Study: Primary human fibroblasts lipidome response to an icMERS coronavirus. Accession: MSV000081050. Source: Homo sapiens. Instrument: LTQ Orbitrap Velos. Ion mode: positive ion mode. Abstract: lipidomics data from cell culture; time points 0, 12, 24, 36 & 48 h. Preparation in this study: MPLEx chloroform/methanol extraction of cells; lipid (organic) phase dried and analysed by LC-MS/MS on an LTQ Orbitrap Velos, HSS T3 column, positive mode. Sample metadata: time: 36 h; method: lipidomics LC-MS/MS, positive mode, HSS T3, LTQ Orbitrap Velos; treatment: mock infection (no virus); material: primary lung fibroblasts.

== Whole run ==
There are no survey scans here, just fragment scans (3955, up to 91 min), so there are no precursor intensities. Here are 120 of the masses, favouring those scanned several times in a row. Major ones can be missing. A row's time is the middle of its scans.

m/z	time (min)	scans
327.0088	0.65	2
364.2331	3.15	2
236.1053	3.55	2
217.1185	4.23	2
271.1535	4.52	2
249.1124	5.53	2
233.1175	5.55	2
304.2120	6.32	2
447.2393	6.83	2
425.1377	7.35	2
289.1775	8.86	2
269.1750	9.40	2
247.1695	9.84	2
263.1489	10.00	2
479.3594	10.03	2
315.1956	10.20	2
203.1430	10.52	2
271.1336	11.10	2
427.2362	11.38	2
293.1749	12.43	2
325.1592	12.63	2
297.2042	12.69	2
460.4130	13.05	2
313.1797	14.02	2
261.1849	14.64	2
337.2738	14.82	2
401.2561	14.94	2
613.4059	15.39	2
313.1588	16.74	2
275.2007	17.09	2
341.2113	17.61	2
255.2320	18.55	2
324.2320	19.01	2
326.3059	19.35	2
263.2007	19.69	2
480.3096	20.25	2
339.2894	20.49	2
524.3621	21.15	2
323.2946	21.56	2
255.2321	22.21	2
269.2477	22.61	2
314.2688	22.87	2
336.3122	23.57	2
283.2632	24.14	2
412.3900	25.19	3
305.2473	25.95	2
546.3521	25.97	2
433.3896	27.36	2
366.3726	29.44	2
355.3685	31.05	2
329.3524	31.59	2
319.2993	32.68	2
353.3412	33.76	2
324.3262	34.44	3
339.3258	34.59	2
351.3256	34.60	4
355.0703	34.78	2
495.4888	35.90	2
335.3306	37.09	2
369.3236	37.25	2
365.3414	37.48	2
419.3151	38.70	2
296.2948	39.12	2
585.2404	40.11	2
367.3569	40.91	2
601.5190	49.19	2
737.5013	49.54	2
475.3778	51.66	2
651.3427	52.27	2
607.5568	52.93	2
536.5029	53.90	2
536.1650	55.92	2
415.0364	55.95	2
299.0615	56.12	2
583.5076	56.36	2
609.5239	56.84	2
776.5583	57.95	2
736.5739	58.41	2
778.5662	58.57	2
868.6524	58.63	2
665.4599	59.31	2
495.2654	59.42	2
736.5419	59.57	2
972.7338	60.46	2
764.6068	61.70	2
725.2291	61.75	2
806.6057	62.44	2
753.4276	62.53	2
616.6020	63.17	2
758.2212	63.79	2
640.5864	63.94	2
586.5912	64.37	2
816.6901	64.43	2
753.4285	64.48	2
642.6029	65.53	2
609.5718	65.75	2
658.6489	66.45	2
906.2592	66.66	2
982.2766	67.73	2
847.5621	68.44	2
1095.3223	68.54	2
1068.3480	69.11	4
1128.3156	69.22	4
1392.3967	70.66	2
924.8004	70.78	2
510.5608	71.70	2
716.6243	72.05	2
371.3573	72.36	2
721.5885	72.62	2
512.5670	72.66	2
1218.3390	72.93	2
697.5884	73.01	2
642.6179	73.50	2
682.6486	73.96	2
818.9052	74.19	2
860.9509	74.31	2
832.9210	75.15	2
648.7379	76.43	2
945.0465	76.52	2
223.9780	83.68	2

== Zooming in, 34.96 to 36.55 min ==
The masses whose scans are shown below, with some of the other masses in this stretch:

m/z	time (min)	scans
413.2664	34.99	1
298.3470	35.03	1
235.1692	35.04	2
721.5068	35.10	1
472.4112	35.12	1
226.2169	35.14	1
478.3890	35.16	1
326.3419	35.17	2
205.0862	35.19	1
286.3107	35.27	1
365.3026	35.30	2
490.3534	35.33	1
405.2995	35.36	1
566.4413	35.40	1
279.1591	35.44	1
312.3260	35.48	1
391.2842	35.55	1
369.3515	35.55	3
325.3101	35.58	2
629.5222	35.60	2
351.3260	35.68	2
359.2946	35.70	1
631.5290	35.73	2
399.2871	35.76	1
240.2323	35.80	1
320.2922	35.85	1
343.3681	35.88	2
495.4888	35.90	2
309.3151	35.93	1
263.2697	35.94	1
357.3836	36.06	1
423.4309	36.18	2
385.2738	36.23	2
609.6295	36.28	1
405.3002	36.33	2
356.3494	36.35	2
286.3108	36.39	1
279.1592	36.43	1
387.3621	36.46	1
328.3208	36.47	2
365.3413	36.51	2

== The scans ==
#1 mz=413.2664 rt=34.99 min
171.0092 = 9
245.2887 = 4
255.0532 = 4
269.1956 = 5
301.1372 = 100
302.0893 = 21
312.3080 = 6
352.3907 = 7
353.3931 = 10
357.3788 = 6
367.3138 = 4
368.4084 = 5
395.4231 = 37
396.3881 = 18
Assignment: Tentative composition C24H38NaO4+.

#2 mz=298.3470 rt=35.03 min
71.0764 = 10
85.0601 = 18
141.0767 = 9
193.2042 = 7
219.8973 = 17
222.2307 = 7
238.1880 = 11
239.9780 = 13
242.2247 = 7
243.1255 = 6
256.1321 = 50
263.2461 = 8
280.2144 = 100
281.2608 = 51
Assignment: Tentative composition C20H44N+.

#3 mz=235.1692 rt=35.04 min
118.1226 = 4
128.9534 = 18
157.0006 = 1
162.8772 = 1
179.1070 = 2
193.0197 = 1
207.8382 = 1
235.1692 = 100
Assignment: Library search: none. No confident formula. Losses from the precursor: C4H8 to 179.1070.

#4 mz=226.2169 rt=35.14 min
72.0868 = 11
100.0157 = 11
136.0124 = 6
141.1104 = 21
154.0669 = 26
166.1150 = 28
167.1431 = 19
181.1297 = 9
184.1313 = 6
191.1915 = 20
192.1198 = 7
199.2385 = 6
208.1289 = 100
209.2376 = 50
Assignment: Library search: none. No confident formula. Losses from the precursor: C3H9N to 167.1431. Small ions: 167.1431 C11H19O+.

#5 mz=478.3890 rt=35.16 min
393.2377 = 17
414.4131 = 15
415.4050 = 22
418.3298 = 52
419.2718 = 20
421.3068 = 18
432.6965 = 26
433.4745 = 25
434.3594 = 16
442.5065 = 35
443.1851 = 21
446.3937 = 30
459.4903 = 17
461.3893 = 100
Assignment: Tentative composition C29H52NO4+.

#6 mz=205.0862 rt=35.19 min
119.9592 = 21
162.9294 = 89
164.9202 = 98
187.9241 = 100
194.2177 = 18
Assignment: Reads as inorganic or metal-containing ion. A better scan would help confirm this. Confidence 0.78.

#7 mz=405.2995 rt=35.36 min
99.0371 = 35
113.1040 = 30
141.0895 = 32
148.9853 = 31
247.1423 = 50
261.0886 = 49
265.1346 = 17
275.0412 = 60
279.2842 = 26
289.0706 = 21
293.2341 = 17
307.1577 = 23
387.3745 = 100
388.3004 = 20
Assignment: Tentative composition C25H41O4+. A better scan would help confirm this. Some main peaks are unassigned, so the spectrum may be mixed.

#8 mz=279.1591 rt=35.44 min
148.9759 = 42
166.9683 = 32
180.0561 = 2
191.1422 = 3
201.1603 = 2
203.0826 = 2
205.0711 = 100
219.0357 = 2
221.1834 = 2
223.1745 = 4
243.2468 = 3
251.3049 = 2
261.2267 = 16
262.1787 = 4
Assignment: Composition C16H23O4+; not identified further. A better scan would help confirm this. Some main peaks are unassigned, so the spectrum may be mixed.

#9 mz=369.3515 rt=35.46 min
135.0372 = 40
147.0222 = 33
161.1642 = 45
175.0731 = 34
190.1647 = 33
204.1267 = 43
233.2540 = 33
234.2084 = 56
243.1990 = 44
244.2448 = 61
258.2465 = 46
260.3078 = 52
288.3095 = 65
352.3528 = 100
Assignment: Composition C27H45+; not identified further. A better scan would help confirm this. Some main peaks are unassigned, so the spectrum may be mixed.

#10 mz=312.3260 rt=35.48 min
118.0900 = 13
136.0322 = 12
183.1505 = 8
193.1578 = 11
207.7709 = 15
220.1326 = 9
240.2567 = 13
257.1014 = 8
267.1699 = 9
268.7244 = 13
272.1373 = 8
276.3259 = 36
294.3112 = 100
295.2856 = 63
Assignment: Tentative composition C20H42NO+.

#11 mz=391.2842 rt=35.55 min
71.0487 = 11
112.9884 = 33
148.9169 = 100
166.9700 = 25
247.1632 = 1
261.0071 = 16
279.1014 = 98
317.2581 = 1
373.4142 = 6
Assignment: Tentative composition C24H39O4+. Some main peaks are unassigned, so the spectrum may be mixed.

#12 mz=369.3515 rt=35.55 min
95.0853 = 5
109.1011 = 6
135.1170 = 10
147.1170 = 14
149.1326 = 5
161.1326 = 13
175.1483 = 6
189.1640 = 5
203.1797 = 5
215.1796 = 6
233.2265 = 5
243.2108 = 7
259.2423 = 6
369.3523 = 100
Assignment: Composition C27H45+; not identified further. Confidence 1.00. Class: Steroids and steroid derivatives.

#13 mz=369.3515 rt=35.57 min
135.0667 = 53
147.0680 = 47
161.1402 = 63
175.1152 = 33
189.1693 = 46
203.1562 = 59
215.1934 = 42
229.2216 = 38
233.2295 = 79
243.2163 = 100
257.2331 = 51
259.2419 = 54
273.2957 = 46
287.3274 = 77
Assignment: Composition C27H45+; not identified further. A better scan would help confirm this. Some main peaks are unassigned, so the spectrum may be mixed.

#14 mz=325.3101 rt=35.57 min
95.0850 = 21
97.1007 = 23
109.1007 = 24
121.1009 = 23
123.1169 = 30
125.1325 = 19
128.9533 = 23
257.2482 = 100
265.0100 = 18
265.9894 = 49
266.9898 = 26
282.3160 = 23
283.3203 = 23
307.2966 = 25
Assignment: Tentative composition C21H41O2+.

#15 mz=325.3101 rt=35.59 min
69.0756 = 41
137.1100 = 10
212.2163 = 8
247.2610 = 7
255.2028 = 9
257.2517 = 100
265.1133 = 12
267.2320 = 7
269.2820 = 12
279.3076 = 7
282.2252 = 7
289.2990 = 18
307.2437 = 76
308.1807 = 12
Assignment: Tentative composition C21H41O2+. A better scan would help confirm this. Some main peaks are unassigned, so the spectrum may be mixed.

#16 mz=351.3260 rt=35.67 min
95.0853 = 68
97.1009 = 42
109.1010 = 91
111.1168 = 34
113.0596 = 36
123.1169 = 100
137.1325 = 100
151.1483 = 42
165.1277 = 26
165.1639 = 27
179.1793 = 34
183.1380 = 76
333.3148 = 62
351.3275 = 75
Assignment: Composition C23H43O2+; not identified further. Confidence 0.98.

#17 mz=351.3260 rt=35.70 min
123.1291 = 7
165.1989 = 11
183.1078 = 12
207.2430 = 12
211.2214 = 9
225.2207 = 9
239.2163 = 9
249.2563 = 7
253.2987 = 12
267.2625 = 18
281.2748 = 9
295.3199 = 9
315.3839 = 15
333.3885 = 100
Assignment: Composition C23H43O2+; not identified further. A better scan would help confirm this. Some main peaks are unassigned, so the spectrum may be mixed.

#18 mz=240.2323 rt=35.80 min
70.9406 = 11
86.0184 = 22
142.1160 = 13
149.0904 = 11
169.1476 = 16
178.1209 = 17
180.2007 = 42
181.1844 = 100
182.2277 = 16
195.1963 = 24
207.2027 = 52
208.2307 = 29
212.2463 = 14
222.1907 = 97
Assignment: Tentative composition C15H30NO+. A better scan would help confirm this. Some main peaks are unassigned, so the spectrum may be mixed.

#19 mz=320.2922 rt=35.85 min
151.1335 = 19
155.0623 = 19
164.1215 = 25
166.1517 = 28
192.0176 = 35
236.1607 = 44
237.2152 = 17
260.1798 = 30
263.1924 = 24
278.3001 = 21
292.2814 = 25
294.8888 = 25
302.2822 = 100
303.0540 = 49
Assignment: Tentative composition C19H39NNaO+. This ion alone may not settle the call.

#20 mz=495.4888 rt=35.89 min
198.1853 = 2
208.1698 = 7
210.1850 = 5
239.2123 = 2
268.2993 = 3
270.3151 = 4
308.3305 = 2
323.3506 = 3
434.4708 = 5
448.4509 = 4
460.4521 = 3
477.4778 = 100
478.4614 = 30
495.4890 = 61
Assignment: Likely formula C31H62N2O2 ([M+H]+, ion C31H63N2O2+). Confidence 0.92.

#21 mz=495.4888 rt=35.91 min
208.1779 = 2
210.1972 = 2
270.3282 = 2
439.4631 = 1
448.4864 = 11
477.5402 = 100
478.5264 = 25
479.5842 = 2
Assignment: Composition C31H63N2O2+; not identified further. A better scan would help confirm this. Some main peaks are unassigned, so the spectrum may be mixed.

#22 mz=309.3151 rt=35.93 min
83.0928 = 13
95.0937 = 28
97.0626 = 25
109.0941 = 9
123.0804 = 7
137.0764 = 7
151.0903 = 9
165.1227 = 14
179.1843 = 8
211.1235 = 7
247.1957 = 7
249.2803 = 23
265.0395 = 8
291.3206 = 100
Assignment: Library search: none. No confident formula.

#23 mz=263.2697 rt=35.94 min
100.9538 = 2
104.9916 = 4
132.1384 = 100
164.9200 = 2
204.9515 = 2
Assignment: Tentative composition C14H35N2O2+. Confidence 0.60.

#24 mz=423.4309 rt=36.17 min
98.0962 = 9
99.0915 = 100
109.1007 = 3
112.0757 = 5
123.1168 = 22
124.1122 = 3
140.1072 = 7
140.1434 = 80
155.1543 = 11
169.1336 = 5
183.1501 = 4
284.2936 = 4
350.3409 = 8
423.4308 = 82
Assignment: Tentatively N-(2,2,6,6-tetramethylpiperidin-4-yl)octadecanamide, CCCCCCCCCCCCCCCCCC(=O)NC1CC(C)(C)NC(C)(C)C1 or a related isomer (C27H54N2O, [M+H]+). Confidence 0.65.

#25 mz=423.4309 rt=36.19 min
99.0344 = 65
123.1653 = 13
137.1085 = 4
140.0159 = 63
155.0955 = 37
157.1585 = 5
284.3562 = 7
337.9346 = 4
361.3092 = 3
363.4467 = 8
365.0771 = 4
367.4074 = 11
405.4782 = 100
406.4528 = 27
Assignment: Tentative composition C27H55N2O+. A better scan would help confirm this. Some main peaks are unassigned, so the spectrum may be mixed.

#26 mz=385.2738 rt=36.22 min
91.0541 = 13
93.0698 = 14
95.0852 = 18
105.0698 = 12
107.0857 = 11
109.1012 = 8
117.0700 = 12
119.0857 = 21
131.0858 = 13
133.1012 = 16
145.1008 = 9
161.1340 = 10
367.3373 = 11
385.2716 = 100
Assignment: Composition C25H37O3+; not identified further. Confidence 0.96.

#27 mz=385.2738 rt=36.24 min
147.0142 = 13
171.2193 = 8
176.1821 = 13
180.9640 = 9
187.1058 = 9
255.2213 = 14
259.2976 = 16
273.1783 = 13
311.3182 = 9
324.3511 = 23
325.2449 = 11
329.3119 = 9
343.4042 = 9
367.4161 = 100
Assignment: Composition C25H37O3+; not identified further. A better scan would help confirm this. Some main peaks are unassigned, so the spectrum may be mixed.

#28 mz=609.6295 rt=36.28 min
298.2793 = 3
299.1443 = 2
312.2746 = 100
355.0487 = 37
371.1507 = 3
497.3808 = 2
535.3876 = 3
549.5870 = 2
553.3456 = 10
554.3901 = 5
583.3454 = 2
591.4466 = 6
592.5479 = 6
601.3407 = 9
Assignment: Reads as siloxane background ion. A better scan would help confirm this. Confidence 0.93.

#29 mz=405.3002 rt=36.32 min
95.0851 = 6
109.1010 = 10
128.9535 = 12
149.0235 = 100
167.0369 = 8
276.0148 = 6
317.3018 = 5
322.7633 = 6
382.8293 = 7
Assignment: Tentative composition C25H41O4+. Confidence 0.73. Class: Benzene and substituted derivatives. A better scan would help confirm this.

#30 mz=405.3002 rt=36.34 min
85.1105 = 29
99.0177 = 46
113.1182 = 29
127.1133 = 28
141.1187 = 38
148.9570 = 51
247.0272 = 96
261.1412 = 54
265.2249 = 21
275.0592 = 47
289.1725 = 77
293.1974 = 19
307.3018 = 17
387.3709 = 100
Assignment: Tentative composition C25H41O4+. A better scan would help confirm this. Some main peaks are unassigned, so the spectrum may be mixed.

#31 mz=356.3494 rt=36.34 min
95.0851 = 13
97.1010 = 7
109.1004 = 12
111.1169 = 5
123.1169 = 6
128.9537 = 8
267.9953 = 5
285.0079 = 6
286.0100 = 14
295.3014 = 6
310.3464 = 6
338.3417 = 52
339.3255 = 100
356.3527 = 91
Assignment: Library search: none. No confident formula. Small ions: 123.1169 C9H15+, 111.1169 C8H15+, 97.1010 C7H13+, 95.0851 C7H11+.

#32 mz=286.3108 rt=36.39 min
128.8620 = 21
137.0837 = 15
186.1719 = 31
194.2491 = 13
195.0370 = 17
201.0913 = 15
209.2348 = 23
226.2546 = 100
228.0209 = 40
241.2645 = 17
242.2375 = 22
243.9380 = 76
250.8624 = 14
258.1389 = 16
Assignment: Tentative composition C18H40NO+. A better scan would help confirm this. Some main peaks are unassigned, so the spectrum may be mixed.

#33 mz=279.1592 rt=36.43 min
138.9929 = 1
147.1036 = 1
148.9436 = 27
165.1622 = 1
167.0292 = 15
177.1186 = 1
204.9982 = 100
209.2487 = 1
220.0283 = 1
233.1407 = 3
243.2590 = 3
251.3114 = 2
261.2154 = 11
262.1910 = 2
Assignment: Composition C16H23O4+; not identified further. A better scan would help confirm this. Some main peaks are unassigned, so the spectrum may be mixed.

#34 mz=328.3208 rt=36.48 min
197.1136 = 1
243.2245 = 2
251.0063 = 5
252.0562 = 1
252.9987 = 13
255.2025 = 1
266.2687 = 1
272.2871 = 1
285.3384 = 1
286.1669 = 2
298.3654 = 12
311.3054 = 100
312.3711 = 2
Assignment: Composition C20H42NO2+; not identified further. Some main peaks are unassigned, so the spectrum may be mixed.

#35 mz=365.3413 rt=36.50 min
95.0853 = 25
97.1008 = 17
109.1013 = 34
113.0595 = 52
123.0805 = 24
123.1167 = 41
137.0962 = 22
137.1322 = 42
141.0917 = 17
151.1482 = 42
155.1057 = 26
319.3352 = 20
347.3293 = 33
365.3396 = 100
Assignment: Composition C24H45O2+; not identified further. Confidence 0.96.

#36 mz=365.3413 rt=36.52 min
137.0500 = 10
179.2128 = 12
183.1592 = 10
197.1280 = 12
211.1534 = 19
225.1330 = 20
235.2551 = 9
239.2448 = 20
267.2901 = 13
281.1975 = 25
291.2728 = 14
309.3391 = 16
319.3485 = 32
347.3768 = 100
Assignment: Composition C24H45O2+; not identified further. A better scan would help confirm this. Some main peaks are unassigned, so the spectrum may be mixed.

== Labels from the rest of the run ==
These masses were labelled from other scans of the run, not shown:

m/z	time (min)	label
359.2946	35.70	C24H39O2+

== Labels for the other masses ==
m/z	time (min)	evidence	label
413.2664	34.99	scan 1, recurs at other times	tentatively C24H38NaO4+ (perhaps background, or a peak's tail)
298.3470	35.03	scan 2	tentatively C20H44N+
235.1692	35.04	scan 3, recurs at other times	not assigned (perhaps background, or a peak's tail)
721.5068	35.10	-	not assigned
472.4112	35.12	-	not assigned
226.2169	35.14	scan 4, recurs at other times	not assigned (perhaps background, or a peak's tail)
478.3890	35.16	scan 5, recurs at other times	tentatively C29H52NO4+ (perhaps background, or a peak's tail)
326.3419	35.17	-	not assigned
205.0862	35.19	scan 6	probably an inorganic or metal-containing ion
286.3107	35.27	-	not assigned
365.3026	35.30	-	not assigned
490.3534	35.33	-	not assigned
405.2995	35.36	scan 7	tentatively C25H41O4+ (the spectrum may be mixed)
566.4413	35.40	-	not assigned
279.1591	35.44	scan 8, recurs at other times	probably C16H23O4+ (the spectrum may be mixed) (perhaps background, or a peak's tail)
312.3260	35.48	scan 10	tentatively C20H42NO+
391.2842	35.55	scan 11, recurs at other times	tentatively C24H39O4+ (the spectrum may be mixed) (perhaps background, or a peak's tail)
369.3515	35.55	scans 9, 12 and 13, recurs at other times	probably C27H45+ (the spectrum may be mixed) (perhaps background, or a peak's tail)
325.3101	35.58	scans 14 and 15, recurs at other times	tentatively C21H41O2+ (perhaps background, or a peak's tail)
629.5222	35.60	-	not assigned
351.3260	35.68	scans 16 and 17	C23H43O2+
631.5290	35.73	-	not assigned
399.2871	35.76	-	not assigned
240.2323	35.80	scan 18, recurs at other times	tentatively C15H30NO+ (the spectrum may be mixed) (perhaps background, or a peak's tail)
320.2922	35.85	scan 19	tentatively C19H39NNaO+
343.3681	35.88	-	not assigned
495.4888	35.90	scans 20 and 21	probably C31H62N2O2 [M+H]+
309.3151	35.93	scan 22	not assigned
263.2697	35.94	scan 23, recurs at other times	tentatively C14H35N2O2+ (perhaps background, or a peak's tail)
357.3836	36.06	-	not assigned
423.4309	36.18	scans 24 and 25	tentatively N-(2,2,6,6-tetramethylpiperidin-4-yl)octadecanamide or an isomer, C27H54N2O [M+H]+, usually a lab contaminant
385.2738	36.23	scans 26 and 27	C25H37O3+
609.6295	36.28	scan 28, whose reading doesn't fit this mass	not assigned
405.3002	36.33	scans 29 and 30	tentatively C25H41O4+
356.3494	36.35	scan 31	not assigned
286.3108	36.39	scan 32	tentatively C18H40NO+ (the spectrum may be mixed)
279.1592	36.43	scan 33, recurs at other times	probably C16H23O4+ (the spectrum may be mixed) (perhaps background, or a peak's tail)
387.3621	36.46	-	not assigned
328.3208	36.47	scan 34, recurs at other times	probably C20H42NO2+ (the spectrum may be mixed) (perhaps background, or a peak's tail)
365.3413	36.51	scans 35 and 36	C24H45O2+